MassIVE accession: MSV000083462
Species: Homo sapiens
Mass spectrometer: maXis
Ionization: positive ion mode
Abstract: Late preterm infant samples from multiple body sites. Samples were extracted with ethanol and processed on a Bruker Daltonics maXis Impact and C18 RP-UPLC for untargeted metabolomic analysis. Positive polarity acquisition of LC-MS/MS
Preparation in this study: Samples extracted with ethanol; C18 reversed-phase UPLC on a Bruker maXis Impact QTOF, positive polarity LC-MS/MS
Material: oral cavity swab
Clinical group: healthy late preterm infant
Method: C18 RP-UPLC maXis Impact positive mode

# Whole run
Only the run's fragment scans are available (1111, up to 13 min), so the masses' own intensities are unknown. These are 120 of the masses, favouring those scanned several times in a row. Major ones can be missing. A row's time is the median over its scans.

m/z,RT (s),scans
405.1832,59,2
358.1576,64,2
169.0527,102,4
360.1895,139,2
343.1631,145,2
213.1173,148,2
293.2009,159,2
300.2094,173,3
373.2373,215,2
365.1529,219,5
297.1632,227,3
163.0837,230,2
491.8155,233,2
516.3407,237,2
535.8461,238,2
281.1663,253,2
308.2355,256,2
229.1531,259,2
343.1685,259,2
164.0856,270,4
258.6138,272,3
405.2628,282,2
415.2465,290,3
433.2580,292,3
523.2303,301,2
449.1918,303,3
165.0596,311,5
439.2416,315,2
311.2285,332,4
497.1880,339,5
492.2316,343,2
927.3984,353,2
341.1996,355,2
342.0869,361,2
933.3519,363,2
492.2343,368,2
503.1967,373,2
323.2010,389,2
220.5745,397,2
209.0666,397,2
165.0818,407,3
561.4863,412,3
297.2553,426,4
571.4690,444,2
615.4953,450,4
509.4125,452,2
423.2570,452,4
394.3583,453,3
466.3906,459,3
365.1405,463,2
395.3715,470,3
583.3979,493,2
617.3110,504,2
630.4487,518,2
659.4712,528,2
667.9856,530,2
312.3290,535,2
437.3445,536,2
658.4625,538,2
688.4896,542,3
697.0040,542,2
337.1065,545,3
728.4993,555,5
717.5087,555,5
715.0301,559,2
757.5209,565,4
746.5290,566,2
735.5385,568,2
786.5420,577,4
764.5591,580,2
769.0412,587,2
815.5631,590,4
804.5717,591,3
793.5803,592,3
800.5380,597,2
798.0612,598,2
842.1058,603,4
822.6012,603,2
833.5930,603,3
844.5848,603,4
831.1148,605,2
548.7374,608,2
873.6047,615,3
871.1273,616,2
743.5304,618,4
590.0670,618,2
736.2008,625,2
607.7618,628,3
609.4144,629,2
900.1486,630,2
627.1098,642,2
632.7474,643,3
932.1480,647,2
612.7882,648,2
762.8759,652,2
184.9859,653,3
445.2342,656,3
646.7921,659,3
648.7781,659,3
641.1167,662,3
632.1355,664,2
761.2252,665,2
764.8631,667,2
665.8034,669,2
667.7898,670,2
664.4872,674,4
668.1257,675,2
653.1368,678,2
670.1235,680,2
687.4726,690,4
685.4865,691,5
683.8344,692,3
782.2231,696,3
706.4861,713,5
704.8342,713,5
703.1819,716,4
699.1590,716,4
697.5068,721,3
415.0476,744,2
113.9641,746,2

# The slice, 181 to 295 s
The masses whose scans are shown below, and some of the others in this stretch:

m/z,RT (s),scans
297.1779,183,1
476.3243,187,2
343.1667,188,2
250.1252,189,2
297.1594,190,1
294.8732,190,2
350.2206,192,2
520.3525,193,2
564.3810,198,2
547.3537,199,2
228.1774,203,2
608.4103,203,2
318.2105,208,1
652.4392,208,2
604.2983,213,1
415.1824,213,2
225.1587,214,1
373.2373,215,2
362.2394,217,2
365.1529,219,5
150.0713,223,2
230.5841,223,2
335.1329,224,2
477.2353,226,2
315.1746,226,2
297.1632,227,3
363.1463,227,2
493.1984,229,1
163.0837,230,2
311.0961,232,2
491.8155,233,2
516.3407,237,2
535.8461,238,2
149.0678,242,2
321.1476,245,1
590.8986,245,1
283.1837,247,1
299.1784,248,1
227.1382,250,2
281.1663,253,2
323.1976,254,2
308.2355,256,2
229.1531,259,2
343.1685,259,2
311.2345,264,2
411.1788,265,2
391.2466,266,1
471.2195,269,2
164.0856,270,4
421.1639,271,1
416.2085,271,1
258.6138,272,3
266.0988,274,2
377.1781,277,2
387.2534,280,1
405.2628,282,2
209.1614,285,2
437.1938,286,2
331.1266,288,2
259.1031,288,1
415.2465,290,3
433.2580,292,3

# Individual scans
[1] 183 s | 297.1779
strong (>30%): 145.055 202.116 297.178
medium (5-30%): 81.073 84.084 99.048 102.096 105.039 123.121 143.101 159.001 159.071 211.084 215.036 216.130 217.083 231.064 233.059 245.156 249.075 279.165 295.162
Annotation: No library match. Formula: undetermined. Mass differences fit H2O to 279.165.

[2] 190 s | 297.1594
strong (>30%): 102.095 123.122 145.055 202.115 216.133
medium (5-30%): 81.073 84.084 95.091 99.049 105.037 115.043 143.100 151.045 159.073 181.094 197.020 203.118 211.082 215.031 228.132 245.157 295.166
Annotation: Ion formula probably C18H21N2O2+. A better scan would help confirm this. Much of the strong signal is not assigned to this ion.

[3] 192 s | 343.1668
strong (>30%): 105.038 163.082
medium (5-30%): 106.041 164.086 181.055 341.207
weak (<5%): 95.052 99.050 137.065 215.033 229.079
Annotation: Ion formula probably C19H23N2O4+. A better scan would help confirm this. Much of the strong signal is not assigned to this ion.

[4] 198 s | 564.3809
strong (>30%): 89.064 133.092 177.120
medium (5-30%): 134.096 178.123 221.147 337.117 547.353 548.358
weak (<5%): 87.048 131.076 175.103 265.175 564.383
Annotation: Ion formula probably C28H54NO10+. The call may need more than this one scan. Much of the strong signal is not assigned to this ion.

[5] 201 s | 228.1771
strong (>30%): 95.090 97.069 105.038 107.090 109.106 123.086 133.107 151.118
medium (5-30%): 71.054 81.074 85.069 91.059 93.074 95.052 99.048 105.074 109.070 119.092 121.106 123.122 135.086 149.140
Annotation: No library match. Formula: undetermined. Small ions: 149.140 C5H17N4O+.

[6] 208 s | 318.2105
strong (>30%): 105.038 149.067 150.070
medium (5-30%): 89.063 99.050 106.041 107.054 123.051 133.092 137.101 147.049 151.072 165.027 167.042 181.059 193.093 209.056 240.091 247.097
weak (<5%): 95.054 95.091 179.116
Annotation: The ion is C19H28NO3+. Much of the strong signal is not assigned to this ion.

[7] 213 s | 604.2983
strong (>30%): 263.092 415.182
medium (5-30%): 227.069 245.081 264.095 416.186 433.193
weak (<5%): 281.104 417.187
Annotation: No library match. Ranked ion formulas (unconfirmed): C28H46NO13+, score 0.22.

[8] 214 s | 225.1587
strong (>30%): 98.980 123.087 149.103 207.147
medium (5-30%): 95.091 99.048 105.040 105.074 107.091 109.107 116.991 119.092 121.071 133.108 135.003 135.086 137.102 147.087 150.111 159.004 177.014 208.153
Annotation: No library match. Formula: undetermined. Mass differences fit H2O to 207.147.

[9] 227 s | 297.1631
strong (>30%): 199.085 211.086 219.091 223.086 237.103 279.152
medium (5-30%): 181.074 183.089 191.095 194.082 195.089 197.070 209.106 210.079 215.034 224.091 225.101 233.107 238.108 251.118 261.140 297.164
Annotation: Likely formula C18H20N2O2 ([M+H]+, ion C18H21N2O2+). Confidence 0.75.
Annotated peaks: 279.152 = C18H19N2O+ loss of H2O; 261.140 = C18H17N2+ loss of 2 H2O; 251.118 = C16H15N2O+ loss of C2H6O; 237.103 = C15H13N2O+ loss of C3H8O; 233.107 = C16H13N2+; 225.101 = C14H13N2O+ loss of C4H8O; 223.086 = C14H11N2O+ loss of C4H10O; 219.091 = C15H11N2+; 211.086 = C13H11N2O+ loss of C5H10O; 209.106 = C14H13N2+ loss of C4H8O2; 199.085 = C12H11N2O+ loss of C6H10O; 197.070 = C12H9N2O+

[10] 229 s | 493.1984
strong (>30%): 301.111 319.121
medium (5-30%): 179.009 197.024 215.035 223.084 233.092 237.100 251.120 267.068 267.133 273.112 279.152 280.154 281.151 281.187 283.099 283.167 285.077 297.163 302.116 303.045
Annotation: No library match. Ranked ion formulas (unconfirmed): C25H34O8P+, score 0.11.

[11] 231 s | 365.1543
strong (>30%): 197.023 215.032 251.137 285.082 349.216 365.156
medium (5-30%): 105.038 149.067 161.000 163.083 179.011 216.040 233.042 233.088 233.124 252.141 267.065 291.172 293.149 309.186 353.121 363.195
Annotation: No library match. Ranked ion formulas (unconfirmed): C18H25N2O4S+, score 0.13.

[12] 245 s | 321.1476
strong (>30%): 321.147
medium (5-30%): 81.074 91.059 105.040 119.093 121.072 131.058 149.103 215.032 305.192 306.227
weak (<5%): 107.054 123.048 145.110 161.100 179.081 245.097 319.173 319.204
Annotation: Ion formula probably C16H26KO4+. This ion alone may not settle the call.

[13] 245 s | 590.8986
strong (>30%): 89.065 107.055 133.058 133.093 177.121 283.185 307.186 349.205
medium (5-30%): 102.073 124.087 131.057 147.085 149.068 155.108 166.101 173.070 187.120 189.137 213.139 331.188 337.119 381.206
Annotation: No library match. Formula: undetermined.

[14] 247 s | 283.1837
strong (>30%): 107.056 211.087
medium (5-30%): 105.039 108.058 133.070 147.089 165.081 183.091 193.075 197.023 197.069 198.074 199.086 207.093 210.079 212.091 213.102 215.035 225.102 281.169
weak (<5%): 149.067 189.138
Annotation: Likely calcium adduct ion: CaC14H29NO2+. Confidence 0.54.

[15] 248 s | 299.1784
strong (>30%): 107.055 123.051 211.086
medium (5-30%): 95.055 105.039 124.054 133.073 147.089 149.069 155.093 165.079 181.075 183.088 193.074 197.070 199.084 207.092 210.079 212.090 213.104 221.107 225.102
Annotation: Ion formula probably C18H23N2O2+. This ion alone may not settle the call. Much of the strong signal is not assigned to this ion.

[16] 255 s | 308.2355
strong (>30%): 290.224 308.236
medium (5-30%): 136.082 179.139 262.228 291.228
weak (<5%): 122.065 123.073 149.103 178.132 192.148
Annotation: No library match. Ranked ion formulas (unconfirmed): C17H30N3O2+, score 0.58. If right, neutral C17H29N3O2, [M+H]+. If C17H30N3O2+: assigned product ions: 290.224 C17H28N3O+, 262.228 C16H28N3+, 192.148 C11H18N3+. Mass differences fit H2O to 290.224, CH2O2 to 262.228.

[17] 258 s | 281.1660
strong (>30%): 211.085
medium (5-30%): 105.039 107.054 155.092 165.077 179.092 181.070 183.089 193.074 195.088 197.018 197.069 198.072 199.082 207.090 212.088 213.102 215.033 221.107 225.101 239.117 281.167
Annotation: Likely formula C18H20N2O ([M+H]+, ion C18H21N2O+). Confidence 0.73.
Annotated peaks: 281.167 = precursor; 239.117 = C15H15N2O+ loss of C3H6; 225.101 = C14H13N2O+ loss of C4H8; 221.107 = C15H13N2+ loss of C3H8O; 213.102 = C13H13N2O+ loss of C5H8; 211.085 = C13H11N2O+ loss of C5H10; 207.090 = C14H11N2+ loss of C4H10O

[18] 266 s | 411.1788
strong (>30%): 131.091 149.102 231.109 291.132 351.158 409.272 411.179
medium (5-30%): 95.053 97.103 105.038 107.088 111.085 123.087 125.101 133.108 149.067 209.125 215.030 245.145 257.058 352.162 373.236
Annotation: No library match. Formula: undetermined. Mass differences fit C2H4O2 to 351.158.

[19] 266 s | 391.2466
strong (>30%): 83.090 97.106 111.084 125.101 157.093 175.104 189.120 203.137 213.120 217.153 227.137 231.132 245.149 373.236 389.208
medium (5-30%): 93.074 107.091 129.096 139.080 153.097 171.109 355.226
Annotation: Ion formula probably C21H36NaO5+. This ion alone may not settle the call. Much of the strong signal is not assigned to this ion.

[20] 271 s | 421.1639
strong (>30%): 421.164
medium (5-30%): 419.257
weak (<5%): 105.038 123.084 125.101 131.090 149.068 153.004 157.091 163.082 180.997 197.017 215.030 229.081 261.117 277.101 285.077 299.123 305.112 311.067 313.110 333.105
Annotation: Ion formula probably C23H26NaO6+. This ion alone may not settle the call.

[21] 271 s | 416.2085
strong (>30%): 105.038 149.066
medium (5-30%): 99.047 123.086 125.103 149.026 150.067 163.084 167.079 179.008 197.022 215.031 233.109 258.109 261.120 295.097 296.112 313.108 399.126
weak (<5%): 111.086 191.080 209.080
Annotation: Ion formula probably C23H30NO6+. This ion alone may not settle the call. Much of the strong signal is not assigned to this ion.

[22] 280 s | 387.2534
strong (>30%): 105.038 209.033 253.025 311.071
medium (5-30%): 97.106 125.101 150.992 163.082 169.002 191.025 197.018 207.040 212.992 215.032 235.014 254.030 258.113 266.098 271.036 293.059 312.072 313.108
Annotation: The ion is C24H35O4+. A better scan would help confirm this. Much of the strong signal is not assigned to this ion.

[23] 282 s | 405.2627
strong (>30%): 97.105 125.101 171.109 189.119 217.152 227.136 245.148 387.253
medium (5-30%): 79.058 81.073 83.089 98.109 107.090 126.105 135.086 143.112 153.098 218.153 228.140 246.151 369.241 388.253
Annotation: Ion formula probably C24H37O5+. A better scan would help confirm this. Much of the strong signal is not assigned to this ion.

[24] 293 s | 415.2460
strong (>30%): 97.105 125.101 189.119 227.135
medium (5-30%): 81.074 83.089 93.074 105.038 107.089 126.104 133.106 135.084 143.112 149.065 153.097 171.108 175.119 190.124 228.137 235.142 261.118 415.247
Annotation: Ion formula probably C23H36NaO5+. This ion alone may not settle the call. Much of the strong signal is not assigned to this ion.

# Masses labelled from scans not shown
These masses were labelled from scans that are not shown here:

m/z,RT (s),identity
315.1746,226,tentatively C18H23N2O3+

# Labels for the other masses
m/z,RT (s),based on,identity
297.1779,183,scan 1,unassigned
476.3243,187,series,"likely an ethoxylated polymer, in a series with steps of C2H4O"
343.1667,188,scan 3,tentatively C19H23N2O4+ (the spectrum may be mixed)
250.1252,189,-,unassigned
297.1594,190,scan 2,tentatively C18H21N2O2+ (the spectrum may be mixed)
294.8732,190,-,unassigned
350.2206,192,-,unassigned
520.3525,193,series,"likely an ethoxylated polymer, in a series with steps of C2H4O"
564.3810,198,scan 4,"tentatively C28H54NO10+ (the spectrum may be mixed), in a PEG-type series, so probably a contaminant"
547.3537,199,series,"likely an ethoxylated polymer, in a series with steps of C2H4O"
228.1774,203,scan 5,unassigned
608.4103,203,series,"likely an ethoxylated polymer, in a series with steps of C2H4O"
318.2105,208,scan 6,probably C19H28NO3+ (the spectrum may be mixed)
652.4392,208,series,"likely an ethoxylated polymer, in a series with steps of C2H4O"
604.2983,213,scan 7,unassigned
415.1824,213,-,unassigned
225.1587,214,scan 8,unassigned
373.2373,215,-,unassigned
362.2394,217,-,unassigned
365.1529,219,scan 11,unassigned
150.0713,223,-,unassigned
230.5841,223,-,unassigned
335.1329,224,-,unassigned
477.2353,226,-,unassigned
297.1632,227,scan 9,probably C18H20N2O2 [M+H]+
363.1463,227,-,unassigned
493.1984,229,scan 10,unassigned
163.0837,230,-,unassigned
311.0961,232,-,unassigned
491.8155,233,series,"likely an ethoxylated polymer, in a series with steps of C2H4O"
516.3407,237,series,"likely an ethoxylated polymer, in a series with steps of C2H4O"
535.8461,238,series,"likely an ethoxylated polymer, in a series with steps of C2H4O"
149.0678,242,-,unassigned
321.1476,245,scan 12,tentatively C16H26KO4+
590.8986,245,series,"likely an ethoxylated polymer, in a series with steps of C2H4O"
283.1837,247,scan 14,probably a calcium adduct ion
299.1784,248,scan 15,tentatively C18H23N2O2+ (the spectrum may be mixed)
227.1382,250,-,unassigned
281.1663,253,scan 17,probably C18H20N2O [M+H]+
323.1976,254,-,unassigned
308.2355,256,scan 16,unassigned
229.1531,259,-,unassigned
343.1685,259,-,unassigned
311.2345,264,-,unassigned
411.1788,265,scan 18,unassigned
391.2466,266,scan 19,tentatively C21H36NaO5+ (the spectrum may be mixed)
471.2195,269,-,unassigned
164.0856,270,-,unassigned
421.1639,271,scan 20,tentatively C23H26NaO6+
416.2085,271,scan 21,tentatively C23H30NO6+ (the spectrum may be mixed)
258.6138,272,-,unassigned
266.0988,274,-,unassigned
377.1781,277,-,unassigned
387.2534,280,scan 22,probably C24H35O4+ (the spectrum may be mixed)
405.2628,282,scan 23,tentatively C24H37O5+ (the spectrum may be mixed)
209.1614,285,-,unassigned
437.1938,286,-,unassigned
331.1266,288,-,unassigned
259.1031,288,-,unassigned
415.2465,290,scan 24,tentatively C23H36NaO5+ (the spectrum may be mixed)
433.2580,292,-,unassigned